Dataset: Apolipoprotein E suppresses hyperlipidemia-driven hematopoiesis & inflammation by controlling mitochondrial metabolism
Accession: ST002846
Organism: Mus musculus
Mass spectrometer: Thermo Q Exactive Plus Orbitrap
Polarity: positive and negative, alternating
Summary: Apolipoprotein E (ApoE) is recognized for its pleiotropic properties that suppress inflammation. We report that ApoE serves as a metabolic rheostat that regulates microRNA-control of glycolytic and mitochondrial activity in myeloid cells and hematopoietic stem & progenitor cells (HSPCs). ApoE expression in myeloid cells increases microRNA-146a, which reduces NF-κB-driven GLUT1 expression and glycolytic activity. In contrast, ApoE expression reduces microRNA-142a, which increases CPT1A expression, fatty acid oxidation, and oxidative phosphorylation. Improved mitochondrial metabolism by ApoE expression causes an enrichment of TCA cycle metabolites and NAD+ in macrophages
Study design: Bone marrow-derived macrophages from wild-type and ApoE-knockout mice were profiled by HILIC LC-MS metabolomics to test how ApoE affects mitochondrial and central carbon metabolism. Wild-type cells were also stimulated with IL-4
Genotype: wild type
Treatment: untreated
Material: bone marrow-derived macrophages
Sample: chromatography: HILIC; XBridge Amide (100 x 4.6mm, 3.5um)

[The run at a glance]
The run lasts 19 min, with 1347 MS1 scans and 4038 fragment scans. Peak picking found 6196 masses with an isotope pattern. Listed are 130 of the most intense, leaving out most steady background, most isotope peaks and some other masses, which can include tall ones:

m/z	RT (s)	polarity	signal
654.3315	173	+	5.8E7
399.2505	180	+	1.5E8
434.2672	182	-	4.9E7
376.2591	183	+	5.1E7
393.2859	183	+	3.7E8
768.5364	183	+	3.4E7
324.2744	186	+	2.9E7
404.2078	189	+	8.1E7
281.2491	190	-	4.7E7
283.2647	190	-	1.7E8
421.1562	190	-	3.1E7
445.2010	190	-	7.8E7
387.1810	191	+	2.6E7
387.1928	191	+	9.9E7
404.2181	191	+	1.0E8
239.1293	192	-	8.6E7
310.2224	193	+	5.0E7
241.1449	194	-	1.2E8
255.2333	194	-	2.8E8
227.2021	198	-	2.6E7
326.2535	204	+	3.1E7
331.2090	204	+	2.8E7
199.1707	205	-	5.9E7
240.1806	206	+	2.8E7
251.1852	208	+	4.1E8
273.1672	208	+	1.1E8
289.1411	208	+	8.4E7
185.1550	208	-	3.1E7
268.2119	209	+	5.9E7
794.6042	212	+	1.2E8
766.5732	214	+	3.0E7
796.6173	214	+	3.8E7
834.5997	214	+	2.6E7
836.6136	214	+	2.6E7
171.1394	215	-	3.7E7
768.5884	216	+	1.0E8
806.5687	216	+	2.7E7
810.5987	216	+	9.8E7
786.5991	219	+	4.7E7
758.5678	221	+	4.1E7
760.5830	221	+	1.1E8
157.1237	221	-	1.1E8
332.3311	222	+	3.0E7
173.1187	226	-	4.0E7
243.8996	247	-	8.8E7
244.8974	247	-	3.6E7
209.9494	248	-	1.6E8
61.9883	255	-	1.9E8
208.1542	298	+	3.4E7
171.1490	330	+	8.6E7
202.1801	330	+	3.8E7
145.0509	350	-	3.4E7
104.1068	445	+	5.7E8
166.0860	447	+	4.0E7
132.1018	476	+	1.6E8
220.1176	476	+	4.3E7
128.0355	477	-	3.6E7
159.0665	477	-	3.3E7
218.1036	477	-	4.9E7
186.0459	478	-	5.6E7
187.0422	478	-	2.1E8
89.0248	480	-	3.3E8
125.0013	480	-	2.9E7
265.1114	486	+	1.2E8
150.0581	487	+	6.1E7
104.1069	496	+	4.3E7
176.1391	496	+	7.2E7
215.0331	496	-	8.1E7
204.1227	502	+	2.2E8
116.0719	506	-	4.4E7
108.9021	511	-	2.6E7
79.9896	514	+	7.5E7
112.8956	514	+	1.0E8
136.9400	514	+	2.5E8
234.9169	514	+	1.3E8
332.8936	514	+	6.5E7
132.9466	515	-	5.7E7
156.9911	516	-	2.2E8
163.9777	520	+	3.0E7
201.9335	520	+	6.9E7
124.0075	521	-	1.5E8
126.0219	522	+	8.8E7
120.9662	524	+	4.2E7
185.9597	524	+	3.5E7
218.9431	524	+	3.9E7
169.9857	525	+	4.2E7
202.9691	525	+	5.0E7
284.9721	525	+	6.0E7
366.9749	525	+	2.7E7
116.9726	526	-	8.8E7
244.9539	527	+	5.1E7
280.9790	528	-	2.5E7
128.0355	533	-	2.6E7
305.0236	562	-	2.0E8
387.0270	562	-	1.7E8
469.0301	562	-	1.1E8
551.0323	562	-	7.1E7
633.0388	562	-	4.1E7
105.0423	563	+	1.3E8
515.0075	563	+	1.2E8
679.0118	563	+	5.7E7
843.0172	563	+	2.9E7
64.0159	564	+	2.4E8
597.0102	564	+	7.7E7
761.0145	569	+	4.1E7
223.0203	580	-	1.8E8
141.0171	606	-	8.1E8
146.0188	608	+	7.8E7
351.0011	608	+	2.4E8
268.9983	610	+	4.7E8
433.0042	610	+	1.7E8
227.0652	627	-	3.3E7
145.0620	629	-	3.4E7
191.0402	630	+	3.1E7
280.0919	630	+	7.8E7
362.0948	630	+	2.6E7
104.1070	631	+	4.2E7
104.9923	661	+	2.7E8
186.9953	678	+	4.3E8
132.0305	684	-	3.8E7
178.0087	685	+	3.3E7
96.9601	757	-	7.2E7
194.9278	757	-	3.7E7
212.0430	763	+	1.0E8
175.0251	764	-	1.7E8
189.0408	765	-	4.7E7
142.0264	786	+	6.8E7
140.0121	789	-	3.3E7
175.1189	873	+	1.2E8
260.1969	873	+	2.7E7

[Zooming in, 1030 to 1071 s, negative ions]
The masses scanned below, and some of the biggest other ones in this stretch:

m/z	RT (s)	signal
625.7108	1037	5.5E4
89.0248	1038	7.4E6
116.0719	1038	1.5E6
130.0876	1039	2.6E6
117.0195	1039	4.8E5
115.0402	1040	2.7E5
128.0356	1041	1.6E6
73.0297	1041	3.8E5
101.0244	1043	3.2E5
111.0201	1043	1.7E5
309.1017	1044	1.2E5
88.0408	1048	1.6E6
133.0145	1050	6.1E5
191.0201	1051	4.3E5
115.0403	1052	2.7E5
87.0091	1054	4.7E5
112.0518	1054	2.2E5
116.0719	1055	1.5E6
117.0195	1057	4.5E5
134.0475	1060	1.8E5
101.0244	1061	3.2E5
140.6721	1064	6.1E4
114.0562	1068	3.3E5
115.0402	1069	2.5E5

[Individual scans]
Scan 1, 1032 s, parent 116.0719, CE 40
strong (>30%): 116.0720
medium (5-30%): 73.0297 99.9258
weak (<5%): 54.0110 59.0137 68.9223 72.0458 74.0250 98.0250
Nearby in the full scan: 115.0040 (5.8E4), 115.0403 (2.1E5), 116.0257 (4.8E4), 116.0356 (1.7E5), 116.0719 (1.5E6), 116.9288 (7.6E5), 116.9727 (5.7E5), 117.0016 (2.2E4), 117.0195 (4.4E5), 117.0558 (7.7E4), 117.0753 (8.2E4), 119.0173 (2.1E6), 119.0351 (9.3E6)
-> Ion formula C5H10NO2-; adduct and structure open. Estimated probability 1.00. Likely class: Carboxylic acids and derivatives.
Assigned peaks:
  59.0137: C2H3O2- loss of C3H7N
  72.0458: C3H6NO- loss of C2H4O
  73.0297: C3H5O2- loss of C2H5N
  74.0250: C2H4NO2- loss of C3H6
  116.0720: C5H10NO2- (precursor)

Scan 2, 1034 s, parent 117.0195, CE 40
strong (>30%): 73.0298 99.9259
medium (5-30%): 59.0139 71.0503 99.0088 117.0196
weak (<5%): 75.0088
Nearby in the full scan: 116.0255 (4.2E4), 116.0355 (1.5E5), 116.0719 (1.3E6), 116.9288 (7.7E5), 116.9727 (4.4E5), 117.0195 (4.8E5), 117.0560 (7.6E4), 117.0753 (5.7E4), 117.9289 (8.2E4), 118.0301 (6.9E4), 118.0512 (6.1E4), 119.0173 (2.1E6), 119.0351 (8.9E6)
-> Ion formula C4H5O4-; adduct and structure open. Estimated probability 1.00.
Assigned peaks:
  59.0139: C2H3O2- loss of C2H2O2
  73.0298: C3H5O2- loss of CO2
  99.0088: C4H3O3- loss of H2O
  117.0196: C4H5O4- (precursor)

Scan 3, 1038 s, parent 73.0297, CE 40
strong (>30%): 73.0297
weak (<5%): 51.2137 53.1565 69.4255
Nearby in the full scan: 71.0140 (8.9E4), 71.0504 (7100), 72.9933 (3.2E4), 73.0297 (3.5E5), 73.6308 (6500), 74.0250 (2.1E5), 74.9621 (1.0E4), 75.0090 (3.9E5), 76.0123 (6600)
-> Tentative composition C3H5O2-. A better scan would help confirm this.

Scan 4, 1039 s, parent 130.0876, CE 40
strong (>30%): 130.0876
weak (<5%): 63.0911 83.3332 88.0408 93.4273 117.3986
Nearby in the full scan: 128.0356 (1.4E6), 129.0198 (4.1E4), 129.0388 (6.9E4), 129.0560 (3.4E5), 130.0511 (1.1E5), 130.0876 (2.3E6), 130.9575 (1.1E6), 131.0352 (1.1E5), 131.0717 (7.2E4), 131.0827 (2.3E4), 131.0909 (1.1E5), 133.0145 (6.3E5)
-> Ion formula C6H12NO2-; adduct and structure open. A better scan would help confirm this.

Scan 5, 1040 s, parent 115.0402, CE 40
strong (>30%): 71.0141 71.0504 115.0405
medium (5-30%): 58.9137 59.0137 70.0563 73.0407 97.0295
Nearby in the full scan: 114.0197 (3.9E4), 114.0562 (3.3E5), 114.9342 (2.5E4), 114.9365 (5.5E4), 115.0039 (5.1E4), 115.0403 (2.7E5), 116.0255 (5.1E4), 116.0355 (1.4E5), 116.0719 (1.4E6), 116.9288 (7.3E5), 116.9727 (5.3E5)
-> C5H7O3-; most likely C5H8O3 as [M-H]-. No structure assigned. Estimated probability 0.97.
Structure candidates for C5H8O3 [M-H]-, most likely first:
  5-oxopentanoate, O=CCCCC(=O)O, p=0.12
  4-hydroxypent-3-enoic acid, CC(O)=CCC(=O)O, p=0.05
  other, p=0.83
Assigned peaks:
  59.0137: C2H3O2- loss of C3H4O
  71.0141: C3H3O2- loss of C2H4O
  71.0504: C4H7O- loss of CO2
  97.0295: C5H5O2- loss of H2O
  115.0405: C5H7O3- (precursor)

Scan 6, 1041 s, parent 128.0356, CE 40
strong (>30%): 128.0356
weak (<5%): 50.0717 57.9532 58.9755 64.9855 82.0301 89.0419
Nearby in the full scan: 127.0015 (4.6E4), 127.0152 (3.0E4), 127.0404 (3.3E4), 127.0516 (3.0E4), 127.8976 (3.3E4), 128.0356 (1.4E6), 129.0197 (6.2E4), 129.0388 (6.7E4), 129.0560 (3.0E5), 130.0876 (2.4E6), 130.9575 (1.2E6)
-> Ion formula C5H6NO3-; adduct and structure open.

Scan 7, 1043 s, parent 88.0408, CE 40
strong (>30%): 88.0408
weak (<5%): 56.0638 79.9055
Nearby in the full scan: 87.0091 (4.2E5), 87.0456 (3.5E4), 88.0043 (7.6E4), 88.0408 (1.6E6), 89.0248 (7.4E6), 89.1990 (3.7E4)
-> Ion formula C3H6NO2-; adduct and structure open. A better scan would help confirm this.

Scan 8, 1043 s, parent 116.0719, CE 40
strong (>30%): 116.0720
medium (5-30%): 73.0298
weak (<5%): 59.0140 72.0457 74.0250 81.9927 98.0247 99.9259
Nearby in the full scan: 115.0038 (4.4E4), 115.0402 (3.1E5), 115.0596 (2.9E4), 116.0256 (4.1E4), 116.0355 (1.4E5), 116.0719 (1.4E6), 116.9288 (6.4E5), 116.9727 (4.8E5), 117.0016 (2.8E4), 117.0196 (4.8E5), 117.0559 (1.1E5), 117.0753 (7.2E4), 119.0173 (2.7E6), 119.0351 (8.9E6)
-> Ion formula C5H10NO2-; adduct and structure open. Estimated probability 1.00. Likely class: Carboxylic acids and derivatives.
Assigned peaks:
  59.0140: C2H3O2- loss of C3H7N
  72.0457: C3H6NO- loss of C2H4O
  73.0298: C3H5O2- loss of C2H5N
  74.0250: C2H4NO2- loss of C3H6
  116.0720: C5H10NO2- (precursor)

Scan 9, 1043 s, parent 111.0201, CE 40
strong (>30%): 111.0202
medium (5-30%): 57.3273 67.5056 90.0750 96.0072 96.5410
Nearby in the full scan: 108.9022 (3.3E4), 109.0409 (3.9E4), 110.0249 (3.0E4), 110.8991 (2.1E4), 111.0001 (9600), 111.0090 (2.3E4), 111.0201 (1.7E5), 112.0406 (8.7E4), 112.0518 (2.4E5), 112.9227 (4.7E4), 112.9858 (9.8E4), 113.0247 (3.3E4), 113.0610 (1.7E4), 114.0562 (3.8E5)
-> Ion formula C4H3N2O2-; adduct and structure open. A better scan would help confirm this.

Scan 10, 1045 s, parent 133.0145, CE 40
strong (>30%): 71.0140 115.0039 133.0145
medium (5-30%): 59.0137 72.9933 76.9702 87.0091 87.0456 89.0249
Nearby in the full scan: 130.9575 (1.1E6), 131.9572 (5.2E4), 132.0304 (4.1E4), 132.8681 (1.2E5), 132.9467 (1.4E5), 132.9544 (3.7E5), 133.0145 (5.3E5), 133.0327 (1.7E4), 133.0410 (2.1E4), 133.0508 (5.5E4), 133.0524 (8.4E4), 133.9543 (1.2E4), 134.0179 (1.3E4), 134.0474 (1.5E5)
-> Putatively Malic acid (C4H6O5, [M-H]-): O=C(O)CC(O)C(=O)O. Class: Hydroxy acids and derivatives.
Assigned peaks:
  59.0137: C2H3O2- acetate or sugar cross-ring ion
  71.0140: C3H3O2- loss of CH2O3
  72.9933: C2HO3- loss of C2H4O2
  87.0091: C3H3O3- loss of CH2O2
  89.0249: C3H5O3- loss of CO2
  115.0039: C4H3O4- loss of H2O
  133.0145: C4H5O5- (precursor)

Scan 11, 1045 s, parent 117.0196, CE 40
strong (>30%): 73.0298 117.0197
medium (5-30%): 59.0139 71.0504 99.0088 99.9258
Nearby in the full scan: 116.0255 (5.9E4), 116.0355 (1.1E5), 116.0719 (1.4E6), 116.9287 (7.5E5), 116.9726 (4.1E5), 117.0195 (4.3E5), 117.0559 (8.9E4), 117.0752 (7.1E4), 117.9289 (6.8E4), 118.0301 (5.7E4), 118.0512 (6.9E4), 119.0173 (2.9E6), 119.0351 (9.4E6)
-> Ion formula C4H5O4-; adduct and structure open. Estimated probability 1.00.
Assigned peaks:
  59.0139: C2H3O2- loss of C2H2O2
  73.0298: C3H5O2- loss of CO2
  99.0088: C4H3O3- loss of H2O
  117.0197: C4H5O4- (precursor)

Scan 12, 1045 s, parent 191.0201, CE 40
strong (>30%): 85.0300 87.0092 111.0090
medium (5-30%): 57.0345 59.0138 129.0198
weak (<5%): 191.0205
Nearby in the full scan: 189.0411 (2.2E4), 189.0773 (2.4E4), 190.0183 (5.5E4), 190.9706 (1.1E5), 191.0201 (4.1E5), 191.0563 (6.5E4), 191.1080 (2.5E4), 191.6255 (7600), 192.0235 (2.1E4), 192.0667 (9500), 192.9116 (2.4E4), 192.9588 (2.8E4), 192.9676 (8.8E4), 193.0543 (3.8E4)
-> [M-H]-, C6H8O7, O=C(O)CC(O)(CC(=O)O)C(=O)O, Citric acid [level 2] Isomers are not excluded. Compound class: Organic acids and derivatives > Carboxylic acids and derivatives.
Assigned peaks:
  57.0345: C3H5O- loss of C3H2O6
  59.0138: C2H3O2- acetate or sugar cross-ring ion
  85.0300: C4H5O2- loss of C2H2O5
  87.0092: C3H3O3- loss of C3H4O4
  111.0090: C5H3O3- loss of CH4O4
  129.0198: C5H5O4- loss of CH2O3
  191.0205: C6H7O7- (precursor)

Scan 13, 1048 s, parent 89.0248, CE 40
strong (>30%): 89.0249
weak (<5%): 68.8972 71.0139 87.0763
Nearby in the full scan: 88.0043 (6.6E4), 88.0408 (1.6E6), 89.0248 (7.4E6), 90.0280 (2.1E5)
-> Tentative composition C3H5O3-.

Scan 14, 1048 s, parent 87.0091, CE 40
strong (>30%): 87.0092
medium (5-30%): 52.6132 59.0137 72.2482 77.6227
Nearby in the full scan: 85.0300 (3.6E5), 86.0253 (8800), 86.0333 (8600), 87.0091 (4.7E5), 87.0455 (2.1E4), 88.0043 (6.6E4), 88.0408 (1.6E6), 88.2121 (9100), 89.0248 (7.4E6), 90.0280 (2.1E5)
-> Ion formula C3H3O3-; adduct and structure open. A better scan would help confirm this.

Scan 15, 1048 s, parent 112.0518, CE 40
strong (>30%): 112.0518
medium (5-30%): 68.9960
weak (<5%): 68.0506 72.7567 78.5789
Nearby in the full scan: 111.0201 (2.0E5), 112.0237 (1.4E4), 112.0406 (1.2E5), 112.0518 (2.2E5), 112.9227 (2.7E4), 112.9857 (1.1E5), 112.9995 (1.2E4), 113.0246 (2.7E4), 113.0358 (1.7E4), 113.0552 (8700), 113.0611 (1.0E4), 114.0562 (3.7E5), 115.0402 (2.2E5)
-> C4H6N3O-; most likely C4H7N3O as [M-H]-. No structure assigned.

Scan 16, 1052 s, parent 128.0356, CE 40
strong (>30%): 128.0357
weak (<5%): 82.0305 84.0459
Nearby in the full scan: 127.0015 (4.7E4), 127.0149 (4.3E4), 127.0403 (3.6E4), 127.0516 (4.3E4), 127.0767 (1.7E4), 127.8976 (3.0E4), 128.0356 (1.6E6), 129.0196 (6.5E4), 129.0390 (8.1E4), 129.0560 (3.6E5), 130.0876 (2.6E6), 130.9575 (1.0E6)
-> Ion formula C5H6NO3-; adduct and structure open. Estimated probability 1.00. Likely class: Carboxylic acids and derivatives.
Assigned peaks:
  82.0305: C4H4NO- loss of CH2O2
  84.0459: C4H6NO- loss of CO2
  128.0357: C5H6NO3- (precursor)

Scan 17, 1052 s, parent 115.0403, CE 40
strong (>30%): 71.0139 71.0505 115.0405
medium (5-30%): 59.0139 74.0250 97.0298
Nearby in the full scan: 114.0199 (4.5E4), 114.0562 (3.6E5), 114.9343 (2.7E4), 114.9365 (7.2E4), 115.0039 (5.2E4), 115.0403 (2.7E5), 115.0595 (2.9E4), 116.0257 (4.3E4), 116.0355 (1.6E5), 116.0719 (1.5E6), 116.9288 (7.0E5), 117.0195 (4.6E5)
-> C5H7O3-; most likely C5H8O3 as [M-H]-. No structure assigned. Estimated probability 0.96.
Structure candidates for C5H8O3 [M-H]-, most likely first:
  5-oxopentanoate, O=CCCCC(=O)O, p=0.28
  other, p=0.72
Assigned peaks:
  59.0139: C2H3O2- loss of C3H4O
  71.0139: C3H3O2- loss of C2H4O
  71.0505: C4H7O- loss of CO2
  97.0298: C5H5O2- loss of H2O
  115.0405: C5H7O3- (precursor)

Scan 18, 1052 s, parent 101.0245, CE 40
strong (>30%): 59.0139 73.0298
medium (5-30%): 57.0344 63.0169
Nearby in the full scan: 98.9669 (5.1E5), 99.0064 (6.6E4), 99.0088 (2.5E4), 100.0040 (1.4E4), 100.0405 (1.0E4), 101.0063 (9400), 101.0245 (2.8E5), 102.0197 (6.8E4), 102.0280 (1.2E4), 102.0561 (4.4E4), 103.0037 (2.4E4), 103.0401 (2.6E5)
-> Ion formula C4H5O3-; adduct and structure open. Estimated probability 1.00.
Assigned peaks:
  57.0344: C3H5O- loss of CO2
  59.0139: C2H3O2- loss of C2H2O
  73.0298: C3H5O2- loss of CO

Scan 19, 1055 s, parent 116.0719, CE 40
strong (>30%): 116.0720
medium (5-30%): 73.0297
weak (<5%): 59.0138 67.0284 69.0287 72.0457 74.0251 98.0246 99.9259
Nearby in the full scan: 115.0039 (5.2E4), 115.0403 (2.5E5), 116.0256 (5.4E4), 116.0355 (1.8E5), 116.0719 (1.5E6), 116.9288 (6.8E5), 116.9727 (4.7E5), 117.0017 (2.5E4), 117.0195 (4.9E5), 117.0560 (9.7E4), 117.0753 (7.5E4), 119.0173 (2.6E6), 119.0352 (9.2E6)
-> Ion formula C5H10NO2-; adduct and structure open. Estimated probability 1.00. Likely class: Carboxylic acids and derivatives.
Assigned peaks:
  59.0138: C2H3O2- loss of C3H7N
  72.0457: C3H6NO- loss of C2H4O
  73.0297: C3H5O2- loss of C2H5N
  74.0251: C2H4NO2- loss of C3H6
  116.0720: C5H10NO2- (precursor)

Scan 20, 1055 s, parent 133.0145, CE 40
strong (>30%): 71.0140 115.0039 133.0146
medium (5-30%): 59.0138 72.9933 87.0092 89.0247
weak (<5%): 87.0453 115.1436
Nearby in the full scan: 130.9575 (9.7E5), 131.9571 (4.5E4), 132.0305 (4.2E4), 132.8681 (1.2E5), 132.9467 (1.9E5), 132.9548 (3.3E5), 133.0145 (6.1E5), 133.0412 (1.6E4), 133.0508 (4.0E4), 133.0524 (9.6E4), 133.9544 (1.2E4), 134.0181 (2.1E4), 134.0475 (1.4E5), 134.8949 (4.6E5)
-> Malic acid, C4H6O5, [M-H]-, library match (level 2). SMILES O=C(O)CC(O)C(=O)O. Belongs to Organic acids and derivatives > Hydroxy acids and derivatives.
Assigned peaks:
  59.0138: C2H3O2- acetate or sugar cross-ring ion
  71.0140: C3H3O2- loss of CH2O3
  72.9933: C2HO3- loss of C2H4O2
  87.0092: C3H3O3- loss of CH2O2
  89.0247: C3H5O3- loss of CO2
  115.0039: C4H3O4- loss of H2O
  133.0146: C4H5O5- (precursor)

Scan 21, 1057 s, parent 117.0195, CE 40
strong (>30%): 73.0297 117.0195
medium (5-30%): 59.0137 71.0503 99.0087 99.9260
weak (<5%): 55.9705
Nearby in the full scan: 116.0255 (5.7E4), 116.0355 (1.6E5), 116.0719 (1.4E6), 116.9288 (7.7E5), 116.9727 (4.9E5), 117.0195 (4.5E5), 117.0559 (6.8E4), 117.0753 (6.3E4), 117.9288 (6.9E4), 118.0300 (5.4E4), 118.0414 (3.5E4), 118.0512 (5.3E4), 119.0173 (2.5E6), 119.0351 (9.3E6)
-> Ion formula C4H5O4-; adduct and structure open. Estimated probability 1.00.
Assigned peaks:
  59.0137: C2H3O2- loss of C2H2O2
  73.0297: C3H5O2- loss of CO2
  99.0087: C4H3O3- loss of H2O
  117.0195: C4H5O4- (precursor)

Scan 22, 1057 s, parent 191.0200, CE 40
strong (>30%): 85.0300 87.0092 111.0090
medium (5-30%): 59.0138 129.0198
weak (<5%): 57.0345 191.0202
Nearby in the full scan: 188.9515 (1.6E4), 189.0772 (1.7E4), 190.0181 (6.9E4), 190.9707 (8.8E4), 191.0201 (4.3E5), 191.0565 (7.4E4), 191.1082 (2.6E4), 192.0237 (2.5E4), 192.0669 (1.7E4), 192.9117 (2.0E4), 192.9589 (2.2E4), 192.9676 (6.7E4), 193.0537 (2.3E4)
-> [M-H]-, C6H8O7, O=C(O)CC(O)(CC(=O)O)C(=O)O, Citric acid [level 2]. Class: Organic acids and derivatives / Carboxylic acids and derivatives.
Assigned peaks:
  57.0345: C3H5O- loss of C3H2O6
  59.0138: C2H3O2- acetate or sugar cross-ring ion
  85.0300: C4H5O2- loss of C2H2O5
  87.0092: C3H3O3- loss of C3H4O4
  111.0090: C5H3O3- loss of CH4O4
  129.0198: C5H5O4- loss of CH2O3
  191.0202: C6H7O7- (precursor)

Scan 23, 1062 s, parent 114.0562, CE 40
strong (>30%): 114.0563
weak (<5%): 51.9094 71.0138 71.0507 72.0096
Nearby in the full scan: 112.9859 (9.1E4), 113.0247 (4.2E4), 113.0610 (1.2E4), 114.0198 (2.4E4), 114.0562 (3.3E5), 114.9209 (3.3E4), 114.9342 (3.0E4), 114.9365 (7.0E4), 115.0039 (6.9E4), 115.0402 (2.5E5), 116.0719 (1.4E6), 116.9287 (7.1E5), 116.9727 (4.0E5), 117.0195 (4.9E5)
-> C5H8NO2-; most likely C5H9NO2 as [M-H]-. No structure assigned. Estimated probability 0.92.
Structure candidates for C5H9NO2 [M-H]-, most likely first:
  4-methylazetidine-2-carboxylic acid, CC1CC(C(=O)O)N1, p=0.05
  Allylglycine, C=CCC(N)C(=O)O, p=0.05
  3-aminocyclobutane-1-carboxylic acid, NC1CC(C(=O)O)C1, p=0.03
  other, p=0.87
Assigned peaks:
  71.0138: C3H3O2- loss of C2H5N
  71.0507: C4H7O- loss of HNCO
  72.0096: C2H2NO2- loss of C3H6
  114.0563: C5H8NO2- (precursor)

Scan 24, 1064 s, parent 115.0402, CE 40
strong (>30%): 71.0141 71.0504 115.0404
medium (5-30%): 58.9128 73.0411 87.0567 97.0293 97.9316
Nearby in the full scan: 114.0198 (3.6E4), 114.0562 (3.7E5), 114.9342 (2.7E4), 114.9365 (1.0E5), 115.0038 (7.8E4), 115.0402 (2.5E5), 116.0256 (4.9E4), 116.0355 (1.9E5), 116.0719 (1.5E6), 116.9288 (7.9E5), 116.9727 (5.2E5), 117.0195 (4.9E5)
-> C5H7O3-; most likely C5H8O3 as [M-H]-. No structure assigned. Estimated probability 0.95.
Structure candidates for C5H8O3 [M-H]-, most likely first:
  3-hydroxycyclobutane-1-carboxylic acid, O=C(O)C1CC(O)C1, p=0.18
  4-hydroxypent-2-enoic acid, CC(O)C=CC(=O)O, p=0.15
  2-hydroxycyclobutane-1-carboxylic acid, O=C(O)C1CCC1O, p=0.06
  5-oxopentanoate, O=CCCCC(=O)O, p=0.04
  4-methyloxetane-2-carboxylic acid, CC1CC(C(=O)O)O1, p=0.03
  other, p=0.54
Assigned peaks:
  71.0141: C3H3O2- loss of C2H4O
  71.0504: C4H7O- loss of CO2
  97.0293: C5H5O2- loss of H2O
  115.0404: C5H7O3- (precursor)

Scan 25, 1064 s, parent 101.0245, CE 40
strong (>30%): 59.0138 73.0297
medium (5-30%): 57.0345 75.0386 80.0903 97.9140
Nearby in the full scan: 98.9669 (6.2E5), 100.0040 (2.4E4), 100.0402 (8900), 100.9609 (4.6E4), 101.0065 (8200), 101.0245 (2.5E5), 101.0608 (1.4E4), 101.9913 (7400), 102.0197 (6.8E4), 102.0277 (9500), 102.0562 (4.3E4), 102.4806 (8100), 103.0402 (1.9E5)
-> Ion formula C4H5O3-; adduct and structure open. Estimated probability 1.00.
Assigned peaks:
  57.0345: C3H5O- loss of CO2
  59.0138: C2H3O2- loss of C2H2O
  73.0297: C3H5O2- loss of CO

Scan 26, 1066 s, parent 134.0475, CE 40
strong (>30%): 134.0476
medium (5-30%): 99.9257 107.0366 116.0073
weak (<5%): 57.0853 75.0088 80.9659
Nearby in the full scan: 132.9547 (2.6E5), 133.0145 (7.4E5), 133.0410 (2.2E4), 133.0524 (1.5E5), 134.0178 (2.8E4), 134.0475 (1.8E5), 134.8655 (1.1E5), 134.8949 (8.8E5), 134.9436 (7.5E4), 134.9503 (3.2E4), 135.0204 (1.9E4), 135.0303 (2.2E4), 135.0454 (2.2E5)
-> Ion formula C5H4N5-; adduct and structure open. A better scan would help confirm this.

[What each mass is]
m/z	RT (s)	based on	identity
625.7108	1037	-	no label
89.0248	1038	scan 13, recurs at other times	tentatively C3H5O3- (perhaps background, or a peak's tail)
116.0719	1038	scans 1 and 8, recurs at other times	C5H10NO2- (perhaps background, or a peak's tail)
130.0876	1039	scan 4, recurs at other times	probably C6H12NO2- (perhaps background, or a peak's tail)
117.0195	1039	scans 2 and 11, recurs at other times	C4H5O4- (perhaps background, or a peak's tail)
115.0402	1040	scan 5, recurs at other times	probably C5H8O3 [M-H]- (perhaps background, or a peak's tail)
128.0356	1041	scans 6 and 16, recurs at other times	probably C5H6NO3- (perhaps background, or a peak's tail)
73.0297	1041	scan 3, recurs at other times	tentatively C3H5O2- (perhaps background, or a peak's tail)
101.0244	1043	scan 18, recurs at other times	C4H5O3- (perhaps background, or a peak's tail)
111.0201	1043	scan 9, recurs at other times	probably C4H3N2O2- (perhaps background, or a peak's tail)
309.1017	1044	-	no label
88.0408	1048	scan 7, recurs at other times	probably C3H6NO2- (perhaps background, or a peak's tail)
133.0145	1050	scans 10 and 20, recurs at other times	putatively Malic acid, C4H6O5 [M-H]- (perhaps background, or a peak's tail)
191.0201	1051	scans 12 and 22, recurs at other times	putatively Citric acid, C6H8O7 [M-H]- (perhaps background, or a peak's tail)
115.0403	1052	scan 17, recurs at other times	probably C5H8O3 [M-H]- (perhaps background, or a peak's tail)
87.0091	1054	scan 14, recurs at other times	probably C3H3O3- (perhaps background, or a peak's tail)
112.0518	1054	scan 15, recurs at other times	probably C4H7N3O [M-H]- (perhaps background, or a peak's tail)
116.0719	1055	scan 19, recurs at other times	C5H10NO2- (perhaps background, or a peak's tail)
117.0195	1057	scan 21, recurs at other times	C4H5O4- (perhaps background, or a peak's tail)
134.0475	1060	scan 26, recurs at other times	probably C5H4N5- (perhaps background, or a peak's tail)
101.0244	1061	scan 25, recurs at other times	C4H5O3- (perhaps background, or a peak's tail)
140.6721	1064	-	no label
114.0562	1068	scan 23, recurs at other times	probably C5H9NO2 [M-H]- (perhaps background, or a peak's tail)
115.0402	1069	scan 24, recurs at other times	probably C5H8O3 [M-H]- (perhaps background, or a peak's tail)